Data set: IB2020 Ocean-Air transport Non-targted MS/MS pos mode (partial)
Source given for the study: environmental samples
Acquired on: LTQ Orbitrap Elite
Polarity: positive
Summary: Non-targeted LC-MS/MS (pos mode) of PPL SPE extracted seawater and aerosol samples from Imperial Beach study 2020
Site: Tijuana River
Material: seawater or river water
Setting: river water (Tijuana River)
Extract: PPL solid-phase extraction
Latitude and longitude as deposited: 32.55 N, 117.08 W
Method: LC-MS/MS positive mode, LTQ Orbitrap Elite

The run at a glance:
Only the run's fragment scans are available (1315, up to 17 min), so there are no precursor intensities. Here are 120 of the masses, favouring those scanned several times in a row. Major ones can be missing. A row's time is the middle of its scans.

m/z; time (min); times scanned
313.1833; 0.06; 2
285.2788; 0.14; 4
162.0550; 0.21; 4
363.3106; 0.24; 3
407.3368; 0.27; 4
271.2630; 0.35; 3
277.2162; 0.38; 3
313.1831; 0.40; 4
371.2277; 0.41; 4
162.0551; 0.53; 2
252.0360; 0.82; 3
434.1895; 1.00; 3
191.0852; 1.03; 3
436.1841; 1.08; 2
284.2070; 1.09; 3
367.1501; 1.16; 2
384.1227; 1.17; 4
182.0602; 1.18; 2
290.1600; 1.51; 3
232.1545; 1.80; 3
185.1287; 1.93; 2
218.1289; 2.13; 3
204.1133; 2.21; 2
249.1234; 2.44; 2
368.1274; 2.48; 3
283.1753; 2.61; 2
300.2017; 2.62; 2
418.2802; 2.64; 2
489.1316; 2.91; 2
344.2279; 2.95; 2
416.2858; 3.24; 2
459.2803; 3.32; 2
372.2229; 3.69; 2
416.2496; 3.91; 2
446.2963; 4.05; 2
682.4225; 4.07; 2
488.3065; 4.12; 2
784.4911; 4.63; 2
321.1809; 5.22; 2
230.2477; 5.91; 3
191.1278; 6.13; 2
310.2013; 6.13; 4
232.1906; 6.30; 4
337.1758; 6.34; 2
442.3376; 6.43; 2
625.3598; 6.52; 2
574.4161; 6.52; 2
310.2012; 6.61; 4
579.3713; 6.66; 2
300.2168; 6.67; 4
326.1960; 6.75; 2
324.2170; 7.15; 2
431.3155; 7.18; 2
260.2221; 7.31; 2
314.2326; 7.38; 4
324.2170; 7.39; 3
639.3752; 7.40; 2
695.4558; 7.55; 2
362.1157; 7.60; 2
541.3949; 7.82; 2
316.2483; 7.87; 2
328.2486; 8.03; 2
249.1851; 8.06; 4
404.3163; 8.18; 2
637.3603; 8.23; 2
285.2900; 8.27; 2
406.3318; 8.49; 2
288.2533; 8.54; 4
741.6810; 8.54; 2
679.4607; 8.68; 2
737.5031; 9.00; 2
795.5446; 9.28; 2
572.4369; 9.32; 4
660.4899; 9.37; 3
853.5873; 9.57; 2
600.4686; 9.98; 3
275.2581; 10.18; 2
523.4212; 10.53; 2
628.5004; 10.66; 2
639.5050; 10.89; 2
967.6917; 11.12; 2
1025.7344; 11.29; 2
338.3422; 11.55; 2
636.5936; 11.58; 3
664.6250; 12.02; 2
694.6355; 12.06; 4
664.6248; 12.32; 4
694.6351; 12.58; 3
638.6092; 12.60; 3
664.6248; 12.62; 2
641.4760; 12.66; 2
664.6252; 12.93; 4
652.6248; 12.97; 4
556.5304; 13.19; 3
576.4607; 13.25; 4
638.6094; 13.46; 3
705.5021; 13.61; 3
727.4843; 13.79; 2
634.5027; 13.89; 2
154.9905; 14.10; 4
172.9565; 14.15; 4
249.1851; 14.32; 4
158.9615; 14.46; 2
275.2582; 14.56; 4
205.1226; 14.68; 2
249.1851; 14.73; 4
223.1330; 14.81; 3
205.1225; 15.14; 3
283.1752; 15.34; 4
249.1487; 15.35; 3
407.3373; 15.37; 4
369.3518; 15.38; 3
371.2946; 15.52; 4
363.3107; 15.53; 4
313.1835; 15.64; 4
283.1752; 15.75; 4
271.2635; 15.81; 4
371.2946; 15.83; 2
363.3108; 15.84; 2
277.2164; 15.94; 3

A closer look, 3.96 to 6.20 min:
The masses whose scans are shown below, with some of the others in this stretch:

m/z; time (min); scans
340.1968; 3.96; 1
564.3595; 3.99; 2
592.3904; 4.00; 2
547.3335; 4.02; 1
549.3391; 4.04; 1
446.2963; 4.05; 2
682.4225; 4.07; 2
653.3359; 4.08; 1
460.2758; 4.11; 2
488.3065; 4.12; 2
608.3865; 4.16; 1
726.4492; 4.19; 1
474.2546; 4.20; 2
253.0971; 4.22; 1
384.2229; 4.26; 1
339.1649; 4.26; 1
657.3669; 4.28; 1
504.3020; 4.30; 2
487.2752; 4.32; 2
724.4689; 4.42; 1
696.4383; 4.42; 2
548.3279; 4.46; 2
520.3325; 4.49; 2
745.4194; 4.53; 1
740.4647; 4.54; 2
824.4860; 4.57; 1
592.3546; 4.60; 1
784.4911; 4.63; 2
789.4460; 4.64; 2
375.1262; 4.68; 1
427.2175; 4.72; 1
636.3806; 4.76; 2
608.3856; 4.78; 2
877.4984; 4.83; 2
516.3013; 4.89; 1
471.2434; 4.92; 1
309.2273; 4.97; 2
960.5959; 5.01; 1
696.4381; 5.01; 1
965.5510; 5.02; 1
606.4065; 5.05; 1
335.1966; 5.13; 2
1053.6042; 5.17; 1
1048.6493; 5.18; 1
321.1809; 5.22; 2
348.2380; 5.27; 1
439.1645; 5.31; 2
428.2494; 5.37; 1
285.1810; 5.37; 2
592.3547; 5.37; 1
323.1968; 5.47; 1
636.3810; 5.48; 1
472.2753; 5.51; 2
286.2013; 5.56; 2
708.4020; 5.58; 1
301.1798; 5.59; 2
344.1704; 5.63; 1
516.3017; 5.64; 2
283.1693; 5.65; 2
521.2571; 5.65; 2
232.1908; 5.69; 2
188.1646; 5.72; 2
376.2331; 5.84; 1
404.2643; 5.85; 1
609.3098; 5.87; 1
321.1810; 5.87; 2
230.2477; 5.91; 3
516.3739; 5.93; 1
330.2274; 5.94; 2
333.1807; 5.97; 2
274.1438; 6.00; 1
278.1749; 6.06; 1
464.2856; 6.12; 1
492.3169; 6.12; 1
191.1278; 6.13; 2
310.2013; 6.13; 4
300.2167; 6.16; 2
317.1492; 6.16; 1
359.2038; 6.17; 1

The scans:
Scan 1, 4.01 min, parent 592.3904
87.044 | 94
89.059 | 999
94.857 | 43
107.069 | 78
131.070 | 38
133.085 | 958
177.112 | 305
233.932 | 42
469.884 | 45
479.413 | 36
C26H58NO13+; most likely C26H54O13 as [M+NH4]+. No structure assigned. Class: Organooxygen compounds.
Possible structures for C26H54O13 [M+NH4]+ (probability): CCOCCOCCOCCOCCOCCOCCOCCOCCOCCOCCOCCOCCO (0.43); OCCOCCOCCOCCOCCOCCCCOCCOCCOCCOCCOCCOCCO (0.05); other (0.52)
Peaks: 177.112 = C8H17O4+; 133.085 = C6H13O3+; 107.069 = C4H11O3+; 89.059 = C4H9O2+; 87.044 = C4H7O2+

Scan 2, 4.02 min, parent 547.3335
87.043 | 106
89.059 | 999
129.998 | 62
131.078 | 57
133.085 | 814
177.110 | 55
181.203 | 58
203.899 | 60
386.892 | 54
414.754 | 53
Likely dodecaethylene glycol, OCCOCCOCCOCCOCCOCCOCCOCCOCCOCCOCCOCCO (C24H50O13, [M+H]+). This scan alone may not settle the call.
Possible structures for C24H50O13 [M+H]+ (probability): dodecaethylene glycol, OCCOCCOCCOCCOCCOCCOCCOCCOCCOCCOCCOCCO (0.77); OCCOCCOCCOCCOCCOCCCCOCCOCCOCCOCCOCCOO (0.04); other (0.19)
Peaks: 177.110 = C8H17O4+; 133.085 = C6H13O3+; 89.059 = C4H9O2+; 87.043 = C4H7O2+

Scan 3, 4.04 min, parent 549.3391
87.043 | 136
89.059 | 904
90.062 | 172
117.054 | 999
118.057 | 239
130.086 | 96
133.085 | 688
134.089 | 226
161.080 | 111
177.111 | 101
By mass alone: 133.085 C6H13O3+, 130.086 C6H12NO2+, 117.054 C5H9O3+, 89.059 C4H9O2+, 87.043 C4H7O2+. No confident formula. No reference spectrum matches.

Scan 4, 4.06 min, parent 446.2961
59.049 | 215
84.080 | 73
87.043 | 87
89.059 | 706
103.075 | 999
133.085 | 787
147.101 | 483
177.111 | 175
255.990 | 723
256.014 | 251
[M+NH4]+ of C19H40O10; best candidate, uncertain: nonaethylene glycol monomethyl ether, COCCOCCOCCOCCOCCOCCOCCOCCOCCO. Class: Organooxygen compounds.
Possible structures for C19H40O10 [M+NH4]+ (probability): nonaethylene glycol monomethyl ether, COCCOCCOCCOCCOCCOCCOCCOCCOCCO (0.63); other (0.37)
Peaks: 177.111 = C8H17O4+; 147.101 = C7H15O3+; 133.085 = C6H13O3+; 103.075 = C5H11O2+; 89.059 = C4H9O2+; 87.043 = C4H7O2+; 59.049 = C3H7O+

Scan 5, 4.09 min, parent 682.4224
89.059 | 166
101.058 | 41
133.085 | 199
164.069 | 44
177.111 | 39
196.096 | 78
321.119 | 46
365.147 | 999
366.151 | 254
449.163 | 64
Best ion formula, uncertain: C29H64NO16+. This scan alone may not settle the call.

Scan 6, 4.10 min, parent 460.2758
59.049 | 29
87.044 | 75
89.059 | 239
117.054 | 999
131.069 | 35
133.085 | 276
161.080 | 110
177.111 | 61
Likely COC(=O)COCCOCCOCCOCCOCCOCCOCCOCCO (C19H38O11, [M+NH4]+). Class: Carboxylic acids and derivatives.
Possible structures for C19H38O11 [M+NH4]+ (probability): COC(=O)COCCOCCOCCOCCOCCOCCOCCOCCO (0.74); O=C(O)CCOCCOCCOCCOCCOCCOCCOCCOCCO (0.05); other (0.21)
Peaks: 177.111 = C8H17O4+; 161.080 = C7H13O4+; 133.085 = C6H13O3+; 117.054 = C5H9O3+; 89.059 = C4H9O2+; 87.044 = C4H7O2+

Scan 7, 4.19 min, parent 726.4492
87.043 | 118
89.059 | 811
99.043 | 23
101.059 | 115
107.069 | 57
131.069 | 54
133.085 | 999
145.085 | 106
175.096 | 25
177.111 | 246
C31H68NO17+; most likely C31H64O17 as [M+NH4]+. No structure assigned. Class: Glycerolipids.
Possible structures for C31H64O17 [M+NH4]+ (probability): OCCOCCOCCOCCOCCOCCOCCOCC(O)COCCOCCOCCOCCOCCOCCOCCO (in silico) (0.07); OCCOCCOCCOCCOCCOCCOCCOCCOCC(O)COCCOCCOCCOCCOCCOCCO (in silico) (0.03); other (0.90)
Peaks: 177.111 = C8H17O4+; 145.085 = C7H13O3+; 133.085 = C6H13O3+; 131.069 = C6H11O3+; 107.069 = C4H11O3+; 101.059 = C5H9O2+; 89.059 = C4H9O2+; 87.043 = C4H7O2+

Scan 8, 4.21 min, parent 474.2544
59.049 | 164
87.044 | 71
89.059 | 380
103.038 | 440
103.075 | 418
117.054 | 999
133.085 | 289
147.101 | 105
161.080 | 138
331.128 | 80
[M+NH4]+ of C19H36O12; best candidate, uncertain: COC(=O)COCCOCCOCCOCCOCCOCCOCCOCC(=O)O. Class: Carboxylic acids and derivatives.
Possible structures for C19H36O12 [M+NH4]+ (probability): COC(=O)COCCOCCOCCOCCOCCOCCOCCOCC(=O)O (0.69); other (0.31)
Peaks: 161.080 = C7H13O4+; 147.101 = C7H15O3+; 133.085 = C6H13O3+; 117.054 = C5H9O3+; 103.075 = C5H11O2+; 103.038 = C4H7O3+; 89.059 = C4H9O2+; 87.044 = C4H7O2+; 59.049 = C3H7O+

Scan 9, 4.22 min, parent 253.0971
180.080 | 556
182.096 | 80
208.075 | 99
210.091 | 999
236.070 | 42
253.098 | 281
[M+H]+ of C15H12N2O2; best candidate, uncertain: Oxcarbazepine, NC(=O)N1c2ccccc2CC(=O)c2ccccc21. Class: Benzazepines.
Possible structures for C15H12N2O2 [M+H]+ (probability): Oxcarbazepine, NC(=O)N1c2ccccc2CC(=O)c2ccccc21 (0.61); Carbamazepine-10,11-epoxide, NC(=O)N1c2ccccc2C2OC2c2ccccc21 (0.19); other (0.20)
Peaks: 253.098 = C15H13N2O2+ precursor; 236.070 = C15H10NO2+ loss of NH3; 210.091 = C14H12NO+ loss of HNCO; 208.075 = C14H10NO+ loss of CH3NO; 182.096 = C13H12N+ loss of C2HNO2; 180.080 = C13H10N+ loss of C2H3NO2

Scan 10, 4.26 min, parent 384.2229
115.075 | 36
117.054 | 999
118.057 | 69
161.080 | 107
[M+NH4]+ of C16H30O9; best candidate, uncertain: CCOC(=O)CCOCCOCCOCCOCCOCC(=O)OC. Class: Carboxylic acids and derivatives.
Possible structures for C16H30O9 [M+NH4]+ (probability): CCOC(=O)CCOCCOCCOCCOCCOCC(=O)OC (0.66); other (0.34)
Peaks: 161.080 = C7H13O4+; 117.054 = C5H9O3+

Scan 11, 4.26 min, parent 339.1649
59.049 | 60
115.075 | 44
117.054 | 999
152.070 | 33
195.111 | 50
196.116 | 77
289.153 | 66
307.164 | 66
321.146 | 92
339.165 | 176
C14H27O9+; most likely C14H26O9 as [M+H]+. No structure assigned.
Possible structures for C14H26O9 [M+H]+ (probability): COC(=O)COCCOCCOCCOCCOCC(=O)OC (0.34); O=C(O)CCOCCOCCOCCOCCOCCC(=O)O (0.27); other (0.39)
Peaks: 339.165 = C14H27O9+ precursor; 117.054 = C5H9O3+; 115.075 = C6H11O2+; 59.049 = C3H7O+

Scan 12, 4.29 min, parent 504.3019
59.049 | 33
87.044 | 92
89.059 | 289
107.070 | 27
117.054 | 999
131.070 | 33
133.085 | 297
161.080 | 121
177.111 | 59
Likely COC(=O)COCCOCCOCCOCCOCCOCCOCCOCCOCCO (C21H42O12, [M+NH4]+). Class: Carboxylic acids and derivatives.
Possible structures for C21H42O12 [M+NH4]+ (probability): COC(=O)COCCOCCOCCOCCOCCOCCOCCOCCOCCO (0.79); other (0.21)
Peaks: 177.111 = C8H17O4+; 161.080 = C7H13O4+; 133.085 = C6H13O3+; 117.054 = C5H9O3+; 89.059 = C4H9O2+; 87.044 = C4H7O2+

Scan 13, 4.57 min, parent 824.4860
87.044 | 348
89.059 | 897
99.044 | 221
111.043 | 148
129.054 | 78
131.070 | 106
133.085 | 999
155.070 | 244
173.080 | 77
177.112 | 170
Best ion formula, uncertain: C36H74NO19+.
Possible structures for C36H70O19 [M+NH4]+ (probability): OCCOCCOCCOCCOCCOCCOCCOCCOC1COC2C(OCCOCCOCCOCCOCCOCCOCCO)COC12 (in silico) (0.09); OCCOCCOCCOCCOCCOCCOCCOCCOCCOC1COC2C(OCCOCCOCCOCCOCCOCCO)COC12 (in silico) (0.03); other (0.88)
Peaks: 177.112 = C8H17O4+; 173.080 = C8H13O4+; 155.070 = C8H11O3+; 133.085 = C6H13O3+; 131.070 = C6H11O3+; 129.054 = C6H9O3+; 111.043 = C6H7O2+; 99.044 = C5H7O2+; 89.059 = C4H9O2+; 87.044 = C4H7O2+

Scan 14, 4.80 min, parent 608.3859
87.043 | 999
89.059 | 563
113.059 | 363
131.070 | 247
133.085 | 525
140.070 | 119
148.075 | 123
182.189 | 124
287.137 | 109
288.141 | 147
Likely HO-PEG13-OH, OCCOCCOCCOCCOCCOCCOCCOCCOCCOCCOCCOCCOCCO (C26H54O14, [M+NH4]+). Class: Organooxygen compounds.
Possible structures for C26H54O14 [M+NH4]+ (probability): HO-PEG13-OH, OCCOCCOCCOCCOCCOCCOCCOCCOCCOCCOCCOCCOCCO (0.75); other (0.25)
Peaks: 182.189 = C12H24N+; 133.085 = C6H13O3+; 131.070 = C6H11O3+; 113.059 = C6H9O2+; 89.059 = C4H9O2+; 87.043 = C4H7O2+

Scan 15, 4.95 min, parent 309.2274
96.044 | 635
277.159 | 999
Composition C15H33O6+; not identified further. This scan alone may not settle the call.

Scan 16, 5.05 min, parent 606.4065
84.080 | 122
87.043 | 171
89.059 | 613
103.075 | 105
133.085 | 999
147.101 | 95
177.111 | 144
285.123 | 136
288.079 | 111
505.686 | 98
C27H60NO13+; most likely C27H56O13 as [M+NH4]+. No structure assigned. Class: Organooxygen compounds. This scan alone may not settle the call.
Peaks: 177.111 = C8H17O4+; 147.101 = C7H15O3+; 133.085 = C6H13O3+; 103.075 = C5H11O2+; 89.059 = C4H9O2+; 87.043 = C4H7O2+

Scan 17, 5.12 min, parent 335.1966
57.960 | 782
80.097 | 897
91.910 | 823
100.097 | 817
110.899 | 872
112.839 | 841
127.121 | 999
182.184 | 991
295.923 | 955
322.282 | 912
Composition C18H27N2O4+; not identified further. This scan alone may not settle the call.

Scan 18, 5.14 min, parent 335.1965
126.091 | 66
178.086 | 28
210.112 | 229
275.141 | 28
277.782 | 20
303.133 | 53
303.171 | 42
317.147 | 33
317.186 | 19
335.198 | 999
Ranked ion formulas (unconfirmed): C18H27N2O4+ 0.83. The first would be C18H26N2O4 as [M+H]+. If C18H27N2O4+: assigned product ions: 210.112 C11H16NO3+, 178.086 C10H12NO2+, 126.091 C7H12NO+. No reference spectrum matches.

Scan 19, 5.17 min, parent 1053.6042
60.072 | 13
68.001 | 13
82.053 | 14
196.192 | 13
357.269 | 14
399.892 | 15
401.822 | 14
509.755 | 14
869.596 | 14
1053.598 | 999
Best ion formula, uncertain: C46H94NaO24+. Another ion of the same compound would help confirm this.

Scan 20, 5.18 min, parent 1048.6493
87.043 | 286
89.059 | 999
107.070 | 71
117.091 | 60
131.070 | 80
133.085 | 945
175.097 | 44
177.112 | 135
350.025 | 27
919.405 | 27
[M+NH4]+ of C46H94O24; best candidate, uncertain: OCCOCCOCCOCCOCCOCCOCCOCCOCCOCCOCCOCCOCCOCCOCCOCCOCCOCCOCCOCCOCCOCCOCCO.
Possible structures for C46H94O24 [M+NH4]+ (probability): OCCOCCOCCOCCOCCOCCOCCOCCOCCOCCOCCOCCOCCOCCOCCOCCOCCOCCOCCOCCOCCOCCOCCO (0.67); other (0.33)
Peaks: 177.112 = C8H17O4+; 133.085 = C6H13O3+; 131.070 = C6H11O3+; 117.091 = C6H13O2+; 107.070 = C4H11O3+; 89.059 = C4H9O2+; 87.043 = C4H7O2+

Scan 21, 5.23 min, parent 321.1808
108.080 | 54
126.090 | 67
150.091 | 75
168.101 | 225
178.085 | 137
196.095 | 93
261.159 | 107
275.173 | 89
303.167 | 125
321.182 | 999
Losses from the precursor: CH2O2 to 275.173, C2H4O2 to 261.159. By mass alone: 168.101 C9H14NO2+, 150.091 C9H12NO+, 108.080 C7H10N+. No confident formula. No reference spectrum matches.

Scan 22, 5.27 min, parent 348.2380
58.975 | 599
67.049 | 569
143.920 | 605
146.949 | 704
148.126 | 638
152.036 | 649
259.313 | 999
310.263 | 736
Composition C17H34NO6+; not identified further. This scan alone may not settle the call.

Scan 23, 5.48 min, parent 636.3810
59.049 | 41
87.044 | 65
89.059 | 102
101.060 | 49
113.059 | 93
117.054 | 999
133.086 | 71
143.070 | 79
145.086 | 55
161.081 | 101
Likely COC(=O)COCCOCCOCCOCCOCCOCCOCCOCCOCCOCCOCCOCCO (C27H54O15, [M+NH4]+). Class: Carboxylic acids and derivatives.
Possible structures for C27H54O15 [M+NH4]+ (probability): COC(=O)COCCOCCOCCOCCOCCOCCOCCOCCOCCOCCOCCOCCO (0.71); O=C(O)CCOCCOCCOCCOCCOCCOCCOCCOCCOCCOCCOCCOCCO (0.06); other (0.23)
Peaks: 161.081 = C7H13O4+; 145.086 = C7H13O3+; 143.070 = C7H11O3+; 133.086 = C6H13O3+; 117.054 = C5H9O3+; 113.059 = C6H9O2+; 101.060 = C5H9O2+; 89.059 = C4H9O2+; 87.044 = C4H7O2+; 59.049 = C3H7O+

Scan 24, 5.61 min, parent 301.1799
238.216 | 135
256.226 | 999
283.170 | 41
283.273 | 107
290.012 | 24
Best ion formula, uncertain: C19H25O3+. This scan alone may not settle the call.

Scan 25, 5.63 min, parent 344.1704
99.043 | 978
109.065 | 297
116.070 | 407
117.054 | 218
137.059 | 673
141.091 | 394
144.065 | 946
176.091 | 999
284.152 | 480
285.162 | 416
Losses from the precursor: C8H13NO5 to 141.091. Ranked ion formulas (unconfirmed): C16H26NO7+ 0.80. If C16H26NO7+: fragment formulas: 176.091 C7H14NO4+, 141.091 C8H13O2+, 137.059 C8H9O2+, 117.054 C5H9O3+, 109.065 C7H9O+, 99.043 C5H7O2+. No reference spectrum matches.

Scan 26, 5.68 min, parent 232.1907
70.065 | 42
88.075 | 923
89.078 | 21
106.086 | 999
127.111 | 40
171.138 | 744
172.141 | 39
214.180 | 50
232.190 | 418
Likely N,N-bis(2-hydroxyethyl)octanamide, CCCCCCCC(=O)N(CCO)CCO (C12H25NO3, [M+H]+). Class: Fatty Acyls.
Possible structures for C12H25NO3 [M+H]+ (probability): N,N-bis(2-hydroxyethyl)octanamide, CCCCCCCC(=O)N(CCO)CCO (0.78); other (0.22)
Peaks: 232.190 = C12H26NO3+ precursor; 214.180 = C12H24NO2+ loss of H2O; 171.138 = C10H19O2+ loss of C2H7NO; 106.086 = C4H12NO2+; 88.075 = C4H10NO+; 70.065 = C4H8N+

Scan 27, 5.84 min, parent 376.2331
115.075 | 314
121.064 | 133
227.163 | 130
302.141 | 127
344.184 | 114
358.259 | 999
Composition C18H34NO7+; not identified further. This scan alone may not settle the call.

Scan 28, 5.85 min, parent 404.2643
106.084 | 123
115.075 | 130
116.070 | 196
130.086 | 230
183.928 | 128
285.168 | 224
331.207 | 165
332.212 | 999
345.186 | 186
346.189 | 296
By mass alone: 130.086 C6H12NO2+, 116.070 C5H10NO2+, 115.075 C6H11O2+. No confident formula. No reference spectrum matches.

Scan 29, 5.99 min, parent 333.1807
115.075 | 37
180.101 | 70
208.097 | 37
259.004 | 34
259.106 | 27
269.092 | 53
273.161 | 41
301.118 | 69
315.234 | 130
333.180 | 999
Composition C18H25N2O4+; not identified further. This scan alone may not settle the call.

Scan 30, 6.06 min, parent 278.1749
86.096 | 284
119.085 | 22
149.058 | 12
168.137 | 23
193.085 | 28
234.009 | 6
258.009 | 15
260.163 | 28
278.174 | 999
Likely O=C(CCCCc1ccc(O)c(O)c1)N1CCCCC1 (C16H23NO3, [M+H]+). Class: Piperidines.
Possible structures for C16H23NO3 [M+H]+ (probability): O=C(CCCCc1ccc(O)c(O)c1)N1CCCCC1 (0.78); other (0.22)
Peaks: 278.174 = C16H24NO3+ precursor; 260.163 = C16H22NO2+ loss of H2O; 193.085 = C11H13O3+ loss of C5H11N; 168.137 = C10H18NO+; 149.058 = C9H9O2+; 119.085 = C9H11+; 86.096 = C5H12N+

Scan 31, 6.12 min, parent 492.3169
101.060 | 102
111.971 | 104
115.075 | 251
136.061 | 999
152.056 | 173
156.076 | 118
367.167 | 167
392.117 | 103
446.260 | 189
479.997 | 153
By mass alone: 156.076 C6H10N3O2+, 136.061 C5H6N5+, 115.075 C6H11O2+. No confident formula. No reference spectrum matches.

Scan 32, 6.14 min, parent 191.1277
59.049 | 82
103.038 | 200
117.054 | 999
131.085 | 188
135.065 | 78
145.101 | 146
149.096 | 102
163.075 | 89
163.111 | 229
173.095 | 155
Best ion formula, uncertain: C9H19O4+. The call may need more than this one scan.
Peaks: 135.065 = C5H11O4+ loss of C4H8; 117.054 = C5H9O3+ loss of C4H10O; 103.038 = C4H7O3+ loss of C5H12O; 59.049 = C3H7O+

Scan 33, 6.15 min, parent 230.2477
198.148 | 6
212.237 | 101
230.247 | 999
C14H32NO+; most likely C14H31NO as [M+H]+. No structure assigned. This scan alone may not settle the call.
Peaks: 230.247 = C14H32NO+ precursor; 212.237 = C14H30N+ loss of H2O

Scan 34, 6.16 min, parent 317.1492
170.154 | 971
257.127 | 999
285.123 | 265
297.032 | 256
Best ion formula, uncertain: C17H21N2O4+. This scan alone may not settle the call.

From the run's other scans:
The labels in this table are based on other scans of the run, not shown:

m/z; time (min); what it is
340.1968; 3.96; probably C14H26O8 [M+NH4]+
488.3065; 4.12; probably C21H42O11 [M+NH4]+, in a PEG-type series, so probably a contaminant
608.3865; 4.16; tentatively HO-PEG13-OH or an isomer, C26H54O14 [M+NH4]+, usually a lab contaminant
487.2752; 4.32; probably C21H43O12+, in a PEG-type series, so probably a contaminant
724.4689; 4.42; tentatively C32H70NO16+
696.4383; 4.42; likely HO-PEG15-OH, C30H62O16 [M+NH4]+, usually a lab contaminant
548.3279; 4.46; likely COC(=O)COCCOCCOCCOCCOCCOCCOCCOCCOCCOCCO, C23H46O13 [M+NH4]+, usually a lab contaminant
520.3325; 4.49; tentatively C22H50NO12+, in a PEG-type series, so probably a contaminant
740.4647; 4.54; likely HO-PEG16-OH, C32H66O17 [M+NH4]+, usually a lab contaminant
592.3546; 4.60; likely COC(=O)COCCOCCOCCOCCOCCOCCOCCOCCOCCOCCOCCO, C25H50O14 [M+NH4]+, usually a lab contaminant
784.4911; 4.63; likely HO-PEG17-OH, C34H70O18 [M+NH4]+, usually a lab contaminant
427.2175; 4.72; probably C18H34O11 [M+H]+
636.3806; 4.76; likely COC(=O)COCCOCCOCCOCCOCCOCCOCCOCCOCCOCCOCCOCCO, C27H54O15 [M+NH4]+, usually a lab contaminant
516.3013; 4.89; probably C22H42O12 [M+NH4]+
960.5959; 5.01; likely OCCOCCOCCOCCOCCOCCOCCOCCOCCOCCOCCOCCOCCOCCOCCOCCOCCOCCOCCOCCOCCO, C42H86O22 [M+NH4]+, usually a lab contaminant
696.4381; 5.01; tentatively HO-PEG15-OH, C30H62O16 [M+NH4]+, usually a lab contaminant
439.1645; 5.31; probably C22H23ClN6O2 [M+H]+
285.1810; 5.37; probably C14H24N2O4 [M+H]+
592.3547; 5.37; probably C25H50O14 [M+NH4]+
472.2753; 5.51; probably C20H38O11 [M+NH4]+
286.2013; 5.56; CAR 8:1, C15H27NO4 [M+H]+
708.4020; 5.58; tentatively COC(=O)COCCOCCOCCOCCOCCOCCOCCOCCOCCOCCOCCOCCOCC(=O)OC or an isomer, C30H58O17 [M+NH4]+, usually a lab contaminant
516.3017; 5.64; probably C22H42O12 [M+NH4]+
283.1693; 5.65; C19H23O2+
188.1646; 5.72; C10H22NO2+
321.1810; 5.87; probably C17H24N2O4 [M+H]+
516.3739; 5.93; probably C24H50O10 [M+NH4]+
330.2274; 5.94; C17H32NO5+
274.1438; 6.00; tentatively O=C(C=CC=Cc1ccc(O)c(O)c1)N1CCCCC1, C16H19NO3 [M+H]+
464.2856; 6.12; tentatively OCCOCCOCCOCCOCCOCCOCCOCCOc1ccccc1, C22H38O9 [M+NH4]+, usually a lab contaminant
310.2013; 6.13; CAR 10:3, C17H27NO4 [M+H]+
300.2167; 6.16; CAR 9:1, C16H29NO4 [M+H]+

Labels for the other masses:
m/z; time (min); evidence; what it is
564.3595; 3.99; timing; probably [M+NH4]+ of the molecule that gives 547.3335 (likely dodecaethylene glycol), usually a lab contaminant
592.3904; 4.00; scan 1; probably C26H54O13 [M+NH4]+
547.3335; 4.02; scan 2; likely dodecaethylene glycol, C24H50O13 [M+H]+, usually a lab contaminant
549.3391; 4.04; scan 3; unknown
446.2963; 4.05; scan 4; tentatively nonaethylene glycol monomethyl ether, C19H40O10 [M+NH4]+, usually a lab contaminant
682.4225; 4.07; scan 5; tentatively C29H64NO16+
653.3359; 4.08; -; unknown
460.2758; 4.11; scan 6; likely COC(=O)COCCOCCOCCOCCOCCOCCOCCOCCO, C19H38O11 [M+NH4]+, usually a lab contaminant
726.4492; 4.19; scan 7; probably C31H64O17 [M+NH4]+
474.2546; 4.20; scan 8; tentatively COC(=O)COCCOCCOCCOCCOCCOCCOCCOCC(=O)O, C19H36O12 [M+NH4]+, usually a lab contaminant
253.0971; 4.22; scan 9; tentatively Oxcarbazepine, C15H12N2O2 [M+H]+
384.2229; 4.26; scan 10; tentatively CCOC(=O)CCOCCOCCOCCOCCOCC(=O)OC, C16H30O9 [M+NH4]+, usually a lab contaminant
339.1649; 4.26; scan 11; probably C14H26O9 [M+H]+
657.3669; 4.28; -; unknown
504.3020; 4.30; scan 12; likely COC(=O)COCCOCCOCCOCCOCCOCCOCCOCCOCCO, C21H42O12 [M+NH4]+, usually a lab contaminant
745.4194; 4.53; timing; probably [M+Na]+ of the molecule that gives 740.4647 (likely HO-PEG16-OH), usually a lab contaminant
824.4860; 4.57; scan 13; tentatively C36H74NO19+
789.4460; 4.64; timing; probably [M+Na]+ of the molecule that gives 784.4911 (likely HO-PEG17-OH), usually a lab contaminant
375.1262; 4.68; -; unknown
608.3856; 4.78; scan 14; likely HO-PEG13-OH, C26H54O14 [M+NH4]+, usually a lab contaminant
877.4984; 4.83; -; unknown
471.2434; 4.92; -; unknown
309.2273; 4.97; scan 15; probably C15H33O6+
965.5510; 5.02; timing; probably [M+Na]+ of the molecule that gives 960.5959 (C42H86O22), usually a lab contaminant
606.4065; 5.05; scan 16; probably C27H56O13 [M+NH4]+
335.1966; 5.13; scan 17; probably C18H27N2O4+
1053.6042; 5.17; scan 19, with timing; probably [M+Na]+ of the molecule that gives 1048.6493 (C46H94O24), usually a lab contaminant
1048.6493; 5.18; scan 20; tentatively OCCOCCOCCOCCOCCOCCOCCOCCOCCOCCOCCOCCOCCOCCOCCOCCOCCOCCOCCOCCOCCOCCOCCO, C46H94O24 [M+NH4]+, usually a lab contaminant
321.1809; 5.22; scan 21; unknown
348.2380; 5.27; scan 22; probably C17H34NO6+
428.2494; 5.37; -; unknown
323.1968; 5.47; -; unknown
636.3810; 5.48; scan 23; likely COC(=O)COCCOCCOCCOCCOCCOCCOCCOCCOCCOCCOCCOCCO, C27H54O15 [M+NH4]+, usually a lab contaminant
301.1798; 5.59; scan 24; tentatively C19H25O3+
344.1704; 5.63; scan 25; unknown
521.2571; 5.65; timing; probably [M+Na]+ of the molecule that gives 516.3017 (C22H42O12)
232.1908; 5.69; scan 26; likely N,N-bis(2-hydroxyethyl)octanamide, C12H25NO3 [M+H]+, usually a lab contaminant
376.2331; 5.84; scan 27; probably C18H34NO7+, in a PEG-type series, so probably a contaminant
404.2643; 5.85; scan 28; unknown
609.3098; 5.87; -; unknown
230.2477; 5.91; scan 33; probably C14H31NO [M+H]+
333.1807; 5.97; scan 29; probably C18H25N2O4+
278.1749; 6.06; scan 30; likely O=C(CCCCc1ccc(O)c(O)c1)N1CCCCC1, C16H23NO3 [M+H]+
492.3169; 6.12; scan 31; unknown
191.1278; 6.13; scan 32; tentatively C9H19O4+
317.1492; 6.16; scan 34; tentatively C17H21N2O4+
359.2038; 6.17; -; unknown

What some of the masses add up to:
- At 4.02 min, 2 masses probably come from one molecule, likely dodecaethylene glycol (C24H50O13), usually a lab contaminant: 547.3335 [M+H]+ and 564.3595 [M+NH4]+.
- At 4.54 min, 2 masses probably come from one molecule, likely HO-PEG16-OH (C32H66O17), usually a lab contaminant: 740.4647 [M+NH4]+ and 745.4194 [M+Na]+.
- At 4.63 min, 2 masses probably come from one molecule, likely HO-PEG17-OH (C34H70O18), usually a lab contaminant: 784.4911 [M+NH4]+ and 789.4460 [M+Na]+.
- At 5.01 min, 2 masses probably come from one molecule, likely OCCOCCOCCOCCOCCOCCOCCOCCOCCOCCOCCOCCOCCOCCOCCOCCOCCOCCOCCOCCOCCO (C42H86O22), usually a lab contaminant: 960.5959 [M+NH4]+ and 965.5510 [M+Na]+.
- At 5.18 min, 2 masses probably come from one molecule, tentatively OCCOCCOCCOCCOCCOCCOCCOCCOCCOCCOCCOCCOCCOCCOCCOCCOCCOCCOCCOCCOCCOCCOCCO (C46H94O24), usually a lab contaminant: 1048.6493 [M+NH4]+ and 1053.6042 [M+Na]+.
- At 5.64 min, 2 masses probably come from one molecule, C22H42O12: 516.3017 [M+NH4]+ and 521.2571 [M+Na]+.